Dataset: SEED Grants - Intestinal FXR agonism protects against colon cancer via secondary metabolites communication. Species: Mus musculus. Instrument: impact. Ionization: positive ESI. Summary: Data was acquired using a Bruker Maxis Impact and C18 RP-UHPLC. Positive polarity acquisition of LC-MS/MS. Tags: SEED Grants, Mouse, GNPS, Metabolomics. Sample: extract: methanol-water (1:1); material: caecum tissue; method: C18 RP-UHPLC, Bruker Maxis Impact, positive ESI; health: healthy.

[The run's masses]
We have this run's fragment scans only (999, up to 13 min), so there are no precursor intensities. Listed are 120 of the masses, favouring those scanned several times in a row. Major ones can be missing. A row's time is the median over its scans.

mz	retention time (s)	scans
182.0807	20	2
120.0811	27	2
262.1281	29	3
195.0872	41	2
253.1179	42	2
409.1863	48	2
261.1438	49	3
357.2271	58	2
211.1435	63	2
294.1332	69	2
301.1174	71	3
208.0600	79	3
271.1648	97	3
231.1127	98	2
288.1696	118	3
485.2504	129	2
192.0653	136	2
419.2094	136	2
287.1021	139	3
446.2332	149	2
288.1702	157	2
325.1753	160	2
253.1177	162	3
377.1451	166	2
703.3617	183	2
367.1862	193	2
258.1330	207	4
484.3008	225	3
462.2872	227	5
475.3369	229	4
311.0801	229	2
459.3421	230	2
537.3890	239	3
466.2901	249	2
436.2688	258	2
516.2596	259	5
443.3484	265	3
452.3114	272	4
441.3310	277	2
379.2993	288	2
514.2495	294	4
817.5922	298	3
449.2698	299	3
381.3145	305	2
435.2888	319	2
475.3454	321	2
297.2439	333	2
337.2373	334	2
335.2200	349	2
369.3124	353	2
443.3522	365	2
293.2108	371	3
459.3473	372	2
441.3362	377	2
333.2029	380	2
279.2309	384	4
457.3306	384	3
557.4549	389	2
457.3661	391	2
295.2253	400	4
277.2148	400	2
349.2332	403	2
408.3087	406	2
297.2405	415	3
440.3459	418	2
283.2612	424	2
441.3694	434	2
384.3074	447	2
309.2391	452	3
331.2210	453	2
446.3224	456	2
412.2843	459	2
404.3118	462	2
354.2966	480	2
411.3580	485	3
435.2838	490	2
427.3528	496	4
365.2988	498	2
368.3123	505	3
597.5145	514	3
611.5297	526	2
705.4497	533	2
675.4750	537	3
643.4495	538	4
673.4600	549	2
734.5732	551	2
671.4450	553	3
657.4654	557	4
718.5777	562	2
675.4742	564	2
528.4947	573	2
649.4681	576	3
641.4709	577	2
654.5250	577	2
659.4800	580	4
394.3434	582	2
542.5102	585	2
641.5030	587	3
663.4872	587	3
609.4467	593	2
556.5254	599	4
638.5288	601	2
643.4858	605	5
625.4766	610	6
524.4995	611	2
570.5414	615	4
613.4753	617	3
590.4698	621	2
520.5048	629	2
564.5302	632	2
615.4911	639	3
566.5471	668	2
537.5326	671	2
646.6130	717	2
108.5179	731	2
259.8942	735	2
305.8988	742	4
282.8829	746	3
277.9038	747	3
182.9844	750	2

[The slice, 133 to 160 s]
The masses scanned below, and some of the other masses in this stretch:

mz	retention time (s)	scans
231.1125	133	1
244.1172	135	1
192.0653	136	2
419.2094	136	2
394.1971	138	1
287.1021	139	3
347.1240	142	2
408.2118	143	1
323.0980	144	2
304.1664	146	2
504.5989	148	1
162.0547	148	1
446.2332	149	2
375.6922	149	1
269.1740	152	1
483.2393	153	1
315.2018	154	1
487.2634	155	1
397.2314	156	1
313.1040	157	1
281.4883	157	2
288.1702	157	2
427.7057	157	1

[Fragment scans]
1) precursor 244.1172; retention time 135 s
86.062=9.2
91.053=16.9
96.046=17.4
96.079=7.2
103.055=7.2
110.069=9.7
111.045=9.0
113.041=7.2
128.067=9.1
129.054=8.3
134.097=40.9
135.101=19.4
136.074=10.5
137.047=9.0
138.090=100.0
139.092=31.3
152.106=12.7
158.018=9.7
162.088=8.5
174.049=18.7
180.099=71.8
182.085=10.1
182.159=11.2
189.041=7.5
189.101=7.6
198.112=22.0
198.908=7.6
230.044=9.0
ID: Best ion formula, uncertain: C11H18NO5+. Confidence 0.80.
Peaks: 198.112: C10H16NO3+ loss of CH2O2; 152.106: C9H14NO+ loss of C2H4O4; 138.090: C8H12NO+; 136.074: C8H10NO+; 134.097: C9H12N+; 129.054: C6H9O3+; 111.045: C6H7O2+; 103.055: C8H7+; 96.079: C6H10N+; 96.046: C5H6NO+; 91.053: C7H7+

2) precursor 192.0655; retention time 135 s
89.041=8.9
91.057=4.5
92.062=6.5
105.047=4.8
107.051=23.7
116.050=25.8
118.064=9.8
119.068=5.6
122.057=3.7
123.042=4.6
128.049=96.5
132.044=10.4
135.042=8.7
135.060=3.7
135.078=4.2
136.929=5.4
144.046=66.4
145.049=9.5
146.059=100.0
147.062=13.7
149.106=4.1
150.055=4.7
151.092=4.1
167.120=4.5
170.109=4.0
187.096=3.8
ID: [M+H]+ of C10H9NO3; best candidate, uncertain: (2-oxo-2,3-dihydro-1H-indol-3-yl)acetic acid, O=C(O)CC1C(O)=Nc2ccccc21. Confidence 0.61. Likely class: Indoles and derivatives.
Structure candidates for C10H9NO3 [M+H]+, most likely first: (2-oxo-2,3-dihydro-1H-indol-3-yl)acetic acid, O=C(O)CC1C(O)=Nc2ccccc21 61%; 3-(2-hydroxyacetyl)-1,3-dihydroindol-2-one, O=C(CO)C1C(=O)Nc2ccccc21 9%; none of these 30%
Peaks: 150.055: C8H8NO2+ loss of C2H2O; 146.059: C9H8NO+ loss of CH2O2; 135.042: C8H7O2+ loss of C2H3NO; 132.044: C8H6NO+ loss of C2H4O2; 128.049: C9H6N+ loss of CH2O2 + H2O; 123.042: C7H7O2+ loss of C3H3NO; 118.064: C8H8N+ loss of C2H2O3; 116.050: C8H6N+ loss of C2H4O3

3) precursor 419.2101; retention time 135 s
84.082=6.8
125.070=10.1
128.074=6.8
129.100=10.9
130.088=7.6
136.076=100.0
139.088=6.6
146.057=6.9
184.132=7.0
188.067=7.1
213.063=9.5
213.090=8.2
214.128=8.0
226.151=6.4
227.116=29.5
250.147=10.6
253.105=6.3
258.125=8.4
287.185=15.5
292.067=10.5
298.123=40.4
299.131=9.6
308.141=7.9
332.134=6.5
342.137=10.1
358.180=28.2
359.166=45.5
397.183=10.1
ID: Ranked ion formulas (unconfirmed): C23H29F2N2O3+, score 0.77. The first would be C23H28F2N2O3 as [M+H]+. If C23H29F2N2O3+: assigned product ions: 358.180 C21H25FNO3+, 308.141 C20H19FNO+, 258.125 C16H17FNO+, 253.105 C14H15F2O2+, 213.063 C12H9N2O2+, 184.132 C10H18NO2+, 139.088 C4H12FN2O2+, 130.088 C6H12NO2+, 129.100 C6H13N2O+, 84.082 C5H10N+. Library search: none.

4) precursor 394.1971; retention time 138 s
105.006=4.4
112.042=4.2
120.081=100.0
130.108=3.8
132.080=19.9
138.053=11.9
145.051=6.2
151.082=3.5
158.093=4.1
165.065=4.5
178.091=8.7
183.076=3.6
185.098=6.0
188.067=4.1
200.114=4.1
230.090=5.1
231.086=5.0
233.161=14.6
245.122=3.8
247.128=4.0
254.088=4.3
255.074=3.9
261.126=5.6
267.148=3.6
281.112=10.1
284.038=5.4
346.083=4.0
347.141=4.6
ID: Ion C19H28N3O6+, likely [M+H]+ of C19H27N3O6; structure open. A better scan would help confirm this. Confidence 0.86.
Structure candidates for C19H27N3O6 [M+H]+, most likely first: Leu-Phe-Asp, CC(C)CC(N)C(=O)NC(Cc1ccccc1)C(=O)NC(CC(=O)O)C(=O)O 14%; Ile-Phe-Asp, CCC(C)C(N)C(=O)NC(Cc1ccccc1)C(=O)NC(CC(=O)O)C(=O)O 4%; none of these 82%
Peaks: 281.112: C13H17N2O5+; 247.128: C10H19N2O5+; 231.086: C10H15O6+; 230.090: C12H12N3O2+; 165.065: C8H9N2O2+; 158.093: C6H12N3O2+; 145.051: C6H9O4+; 138.053: C7H8NO2+; 132.080: C9H10N+; 120.081: C8H10N+

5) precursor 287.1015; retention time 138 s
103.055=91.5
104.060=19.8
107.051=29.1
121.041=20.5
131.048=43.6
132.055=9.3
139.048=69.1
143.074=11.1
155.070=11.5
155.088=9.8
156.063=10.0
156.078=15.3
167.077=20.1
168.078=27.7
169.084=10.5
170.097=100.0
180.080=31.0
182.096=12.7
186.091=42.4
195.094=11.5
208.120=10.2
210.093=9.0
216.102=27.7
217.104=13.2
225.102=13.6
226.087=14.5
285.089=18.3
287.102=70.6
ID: Ion C15H15N2O4+, likely [M+H]+ of C15H14N2O4; structure open. A better scan would help confirm this. Confidence 0.77.
Peaks: 287.102: C15H15N2O4+ (precursor); 226.087: C14H12NO2+ loss of CH3NO2; 225.102: C14H13N2O+ loss of CH2O3; 216.102: C13H14NO2+ loss of C2HNO2; 210.093: C14H12NO+ loss of CH3NO3; 186.091: C12H12NO+; 182.096: C13H12N+; 180.080: C13H10N+; 170.097: C12H12N+; 156.063: C7H10NO3+; 155.070: C8H11O3+; 139.048: C6H7N2O2+; 131.048: C9H7O+; 103.055: C8H7+

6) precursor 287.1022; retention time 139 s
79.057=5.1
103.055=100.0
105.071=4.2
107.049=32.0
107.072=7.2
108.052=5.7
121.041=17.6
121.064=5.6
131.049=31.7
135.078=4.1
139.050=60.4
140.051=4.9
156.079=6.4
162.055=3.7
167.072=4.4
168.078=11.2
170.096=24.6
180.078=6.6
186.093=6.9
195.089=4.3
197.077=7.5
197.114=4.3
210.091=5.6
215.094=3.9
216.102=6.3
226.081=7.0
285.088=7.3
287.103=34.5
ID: Ion C15H15N2O4+, likely [M+H]+ of C15H14N2O4; structure open. Confidence 0.76.
Peaks: 287.103: C15H15N2O4+ (precursor); 216.102: C13H14NO2+ loss of C2HNO2; 210.091: C14H12NO+ loss of CH3NO3; 186.093: C12H12NO+; 180.078: C13H10N+; 170.096: C12H12N+; 156.079: C11H10N+; 139.050: C6H7N2O2+; 135.078: C9H11O+; 131.049: C9H7O+; 121.064: C8H9O+; 121.041: C6H5N2O+; 107.049: C7H7O+; 105.071: C8H9+; 103.055: C8H7+

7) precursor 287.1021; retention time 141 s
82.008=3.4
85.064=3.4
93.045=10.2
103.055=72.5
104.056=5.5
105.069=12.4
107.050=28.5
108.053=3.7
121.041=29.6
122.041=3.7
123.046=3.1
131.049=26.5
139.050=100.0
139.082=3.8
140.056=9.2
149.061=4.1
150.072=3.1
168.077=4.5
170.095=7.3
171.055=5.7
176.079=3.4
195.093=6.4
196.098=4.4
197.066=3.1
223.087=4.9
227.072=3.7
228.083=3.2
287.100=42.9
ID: Ion C15H15N2O4+, likely [M+H]+ of C15H14N2O4; structure open. Confidence 0.75.
Peaks: 287.100: C15H15N2O4+ (precursor); 223.087: C14H11N2O+ loss of CH2O2 + H2O; 195.093: C13H11N2+ loss of C2H4O4; 171.055: C10H7N2O+; 170.095: C12H12N+; 139.050: C6H7N2O2+; 131.049: C9H7O+; 107.050: C7H7O+; 105.069: C8H9+; 103.055: C8H7+; 93.045: C5H5N2+

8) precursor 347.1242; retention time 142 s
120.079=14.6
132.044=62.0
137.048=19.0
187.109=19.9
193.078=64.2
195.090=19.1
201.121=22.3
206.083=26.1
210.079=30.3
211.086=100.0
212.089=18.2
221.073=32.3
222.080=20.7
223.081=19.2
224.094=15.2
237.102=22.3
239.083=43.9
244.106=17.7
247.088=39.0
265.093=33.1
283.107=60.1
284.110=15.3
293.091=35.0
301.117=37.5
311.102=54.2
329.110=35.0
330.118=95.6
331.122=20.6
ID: [M+H]+ of C17H18N2O6; best candidate, uncertain: Nifedipine, COC(=O)C1=C(C)NC(C)=C(C(=O)OC)C1c1ccccc1[N+](=O)[O-]. Confidence 0.58.
Structure candidates for C17H18N2O6 [M+H]+, most likely first: Nifedipine, COC(=O)C1=C(C)NC(C)=C(C(=O)OC)C1c1ccccc1[N+](=O)[O-] 58%; none of these 42%
Peaks: 329.110: C17H17N2O5+ loss of H2O; 311.102: C17H15N2O4+ loss of 2 H2O; 301.117: C16H17N2O4+ loss of CH2O2; 293.091: C17H13N2O3+ loss of 3 H2O; 283.107: C16H15N2O3+ loss of CH2O2 + H2O; 247.088: C16H11N2O+; 239.083: C14H11N2O2+; 237.102: C15H13N2O+; 211.086: C13H11N2O+; 195.090: C13H11N2+; 193.078: C13H9N2+; 132.044: C8H6NO+; 120.079: C8H10N+

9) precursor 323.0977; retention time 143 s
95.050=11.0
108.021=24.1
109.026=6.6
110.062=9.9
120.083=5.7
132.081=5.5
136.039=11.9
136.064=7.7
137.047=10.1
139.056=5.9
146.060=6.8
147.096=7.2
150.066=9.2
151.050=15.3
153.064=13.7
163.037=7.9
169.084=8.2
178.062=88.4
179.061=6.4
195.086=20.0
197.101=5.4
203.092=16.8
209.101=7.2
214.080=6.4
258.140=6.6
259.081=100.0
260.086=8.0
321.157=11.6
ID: Losses from the precursor: CH2O2 + H2O to 259.081. Ranked ion formulas (unconfirmed): C11H20N2O7P+, score 0.32; C13H15N4O6+, score 0.13. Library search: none.

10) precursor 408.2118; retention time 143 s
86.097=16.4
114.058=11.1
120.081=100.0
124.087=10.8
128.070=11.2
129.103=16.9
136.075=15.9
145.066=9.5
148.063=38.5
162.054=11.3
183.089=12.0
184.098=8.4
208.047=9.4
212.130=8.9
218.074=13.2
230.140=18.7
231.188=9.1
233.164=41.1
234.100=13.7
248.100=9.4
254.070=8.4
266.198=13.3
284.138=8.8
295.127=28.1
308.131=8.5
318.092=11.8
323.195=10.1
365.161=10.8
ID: Low-mass fragments fit 86.097 C5H12N+. Commonly read as 86.097 (leucine or isoleucine immonium), though other structures fit. Ranked ion formulas (unconfirmed): C20H30N3O6+, score 0.08. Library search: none.

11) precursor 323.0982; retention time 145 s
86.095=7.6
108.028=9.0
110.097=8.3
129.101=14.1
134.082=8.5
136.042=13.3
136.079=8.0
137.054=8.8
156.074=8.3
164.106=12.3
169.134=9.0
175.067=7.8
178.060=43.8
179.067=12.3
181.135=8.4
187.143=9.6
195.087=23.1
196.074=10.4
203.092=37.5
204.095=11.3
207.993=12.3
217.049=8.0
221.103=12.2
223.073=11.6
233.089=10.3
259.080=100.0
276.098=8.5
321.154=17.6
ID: Low-mass fragments fit 110.097 C7H12N+, 86.095 C5H12N+. Ranked ion formulas (unconfirmed): C11H20N2O7P+, score 0.10. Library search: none.

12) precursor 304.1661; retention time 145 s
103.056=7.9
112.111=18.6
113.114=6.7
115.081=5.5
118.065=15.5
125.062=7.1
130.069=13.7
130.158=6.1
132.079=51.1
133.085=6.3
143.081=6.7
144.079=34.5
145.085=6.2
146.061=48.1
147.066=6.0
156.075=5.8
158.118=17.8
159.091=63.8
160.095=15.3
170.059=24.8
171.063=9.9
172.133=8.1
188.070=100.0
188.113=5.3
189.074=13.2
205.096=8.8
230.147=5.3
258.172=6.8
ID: Tentatively Val-trp, CC(C)C(N)C(=O)NC(Cc1c[nH]c2ccccc12)C(=O)O or a related isomer (C16H21N3O3, [M+H]+). Confidence 0.59. Likely class: Carboxylic acids and derivatives.
Peaks: 205.096: C11H13N2O2+ loss of C5H9NO; 188.070: C11H10NO2+; 172.133: C9H18NO2+; 170.059: C11H8NO+; 159.091: C10H11N2+; 158.118: C8H16NO2+; 156.075: C6H10N3O2+; 146.061: C9H8NO+; 144.079: C10H10N+; 143.081: C6H11N2O2+; 132.079: C9H10N+; 118.065: C8H8N+; 112.111: C7H14N+

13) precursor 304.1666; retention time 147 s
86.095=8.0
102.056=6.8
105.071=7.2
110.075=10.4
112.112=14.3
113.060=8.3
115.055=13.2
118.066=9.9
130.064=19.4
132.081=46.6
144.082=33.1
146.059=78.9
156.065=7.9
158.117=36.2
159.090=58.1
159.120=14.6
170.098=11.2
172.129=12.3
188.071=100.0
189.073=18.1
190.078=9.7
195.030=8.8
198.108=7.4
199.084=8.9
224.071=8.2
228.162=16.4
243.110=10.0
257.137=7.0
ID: Tentatively Val-trp, CC(C)C(N)C(=O)NC(Cc1c[nH]c2ccccc12)C(=O)O or a related isomer (C16H21N3O3, [M+H]+). Confidence 0.61. Likely class: Carboxylic acids and derivatives.
Structure candidates for C16H21N3O3 [M+H]+, most likely first: Val-trp, CC(C)C(N)C(=O)NC(Cc1c[nH]c2ccccc12)C(=O)O 36%; 2-(2-aminopentanoylamino)-3-(1H-indol-3-yl)propanoic acid, CCCC(N)C(=O)NC(Cc1c[nH]c2ccccc12)C(=O)O 11%; none of these 53%
Peaks: 243.110: C14H15N2O2+ loss of C2H7NO; 199.084: C12H11N2O+; 188.071: C11H10NO2+; 159.090: C10H11N2+; 158.117: C8H16NO2+; 156.065: C7H10NO3+; 146.059: C9H8NO+; 132.081: C9H10N+; 130.064: C9H8N+; 118.066: C8H8N+; 115.055: C9H7+; 113.060: C6H9O2+; 112.112: C7H14N+; 105.071: C8H9+; 102.056: C4H8NO2+; 86.095: C5H12N+

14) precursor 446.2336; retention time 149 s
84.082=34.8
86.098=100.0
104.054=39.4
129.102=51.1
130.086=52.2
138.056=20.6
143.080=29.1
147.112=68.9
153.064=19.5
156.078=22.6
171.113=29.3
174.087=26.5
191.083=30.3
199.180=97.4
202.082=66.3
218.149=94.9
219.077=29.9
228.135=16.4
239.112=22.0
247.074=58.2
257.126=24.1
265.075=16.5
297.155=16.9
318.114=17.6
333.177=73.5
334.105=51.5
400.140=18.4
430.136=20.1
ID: Low-mass fragments fit 86.098 C5H12N+, 84.082 C5H10N+. Commonly read as 86.098 (leucine or isoleucine immonium), 84.082 (lysine or pipecolate immonium), though other structures fit. Formula: undetermined. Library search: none.

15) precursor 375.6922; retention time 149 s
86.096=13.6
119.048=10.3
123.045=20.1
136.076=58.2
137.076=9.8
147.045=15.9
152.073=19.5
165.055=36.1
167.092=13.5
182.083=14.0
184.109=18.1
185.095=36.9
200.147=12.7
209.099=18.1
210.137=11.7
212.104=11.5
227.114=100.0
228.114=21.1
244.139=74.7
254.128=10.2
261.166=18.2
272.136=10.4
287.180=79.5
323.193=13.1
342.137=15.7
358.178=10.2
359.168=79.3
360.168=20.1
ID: Low-mass fragments fit 86.096 C5H12N+. Formula: undetermined. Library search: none.

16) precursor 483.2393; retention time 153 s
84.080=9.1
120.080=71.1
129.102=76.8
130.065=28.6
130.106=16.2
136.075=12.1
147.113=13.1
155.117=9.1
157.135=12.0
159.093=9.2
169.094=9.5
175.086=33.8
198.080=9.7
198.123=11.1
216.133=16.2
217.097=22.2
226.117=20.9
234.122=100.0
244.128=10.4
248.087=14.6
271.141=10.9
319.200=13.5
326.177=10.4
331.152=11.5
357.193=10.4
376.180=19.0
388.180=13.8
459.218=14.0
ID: Low-mass fragments fit 84.080 C5H10N+. Formula: undetermined. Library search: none.

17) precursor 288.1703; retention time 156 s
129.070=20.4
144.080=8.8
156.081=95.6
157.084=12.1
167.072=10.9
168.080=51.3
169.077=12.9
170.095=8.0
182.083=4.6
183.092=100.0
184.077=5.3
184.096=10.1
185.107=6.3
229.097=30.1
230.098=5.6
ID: Best ion formula, uncertain: C16H22N3O2+. Confidence 0.62.
Peaks: 229.097: C13H13N2O2+ loss of C3H9N; 185.107: C12H13N2+; 184.077: C12H10NO+; 183.092: C12H11N2+; 170.095: C12H12N+; 168.080: C12H10N+; 156.081: C11H10N+; 144.080: C10H10N+; 129.070: C10H9+

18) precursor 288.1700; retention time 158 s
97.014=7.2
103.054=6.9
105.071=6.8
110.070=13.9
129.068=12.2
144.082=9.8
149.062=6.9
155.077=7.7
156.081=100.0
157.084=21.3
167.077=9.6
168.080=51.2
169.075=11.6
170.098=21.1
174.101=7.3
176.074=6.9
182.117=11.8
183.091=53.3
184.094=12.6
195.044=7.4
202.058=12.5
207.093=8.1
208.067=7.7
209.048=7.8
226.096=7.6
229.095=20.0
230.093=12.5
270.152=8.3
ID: Ion C16H22N3O2+, likely [M+H]+ of C16H21N3O2; structure open. A better scan would help confirm this. Confidence 0.73.
Peaks: 230.093: C12H12N3O2+ loss of C4H10; 229.095: C13H13N2O2+ loss of C3H9N; 226.096: C13H12N3O+; 207.093: C14H11N2+; 183.091: C12H11N2+; 182.117: C10H16NO2+; 174.101: C10H12N3+; 169.075: C11H9N2+; 168.080: C12H10N+; 156.081: C11H10N+; 144.082: C10H10N+; 129.068: C10H9+; 110.070: C5H8N3+; 105.071: C8H9+; 103.054: C8H7+

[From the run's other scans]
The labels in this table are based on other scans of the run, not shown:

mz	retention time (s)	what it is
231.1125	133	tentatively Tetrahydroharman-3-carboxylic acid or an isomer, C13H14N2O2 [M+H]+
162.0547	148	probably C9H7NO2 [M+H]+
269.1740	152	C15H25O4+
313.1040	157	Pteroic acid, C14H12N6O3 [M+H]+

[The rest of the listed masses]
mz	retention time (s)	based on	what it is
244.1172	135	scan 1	tentatively C11H18NO5+
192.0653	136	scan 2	tentatively (2-oxo-2,3-dihydro-1H-indol-3-yl)acetic acid, C10H9NO3 [M+H]+
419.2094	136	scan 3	unknown
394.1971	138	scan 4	probably C19H27N3O6 [M+H]+
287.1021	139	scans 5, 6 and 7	probably C15H14N2O4 [M+H]+
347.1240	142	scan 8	tentatively Nifedipine, C17H18N2O6 [M+H]+
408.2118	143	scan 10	unknown
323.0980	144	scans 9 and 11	unknown
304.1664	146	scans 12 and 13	tentatively Val-trp or an isomer, C16H21N3O3 [M+H]+
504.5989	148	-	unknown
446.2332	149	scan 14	unknown
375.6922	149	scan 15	unknown
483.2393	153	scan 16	unknown
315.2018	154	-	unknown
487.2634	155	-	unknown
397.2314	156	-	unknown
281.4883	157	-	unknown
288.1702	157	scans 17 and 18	probably C16H21N3O2 [M+H]+
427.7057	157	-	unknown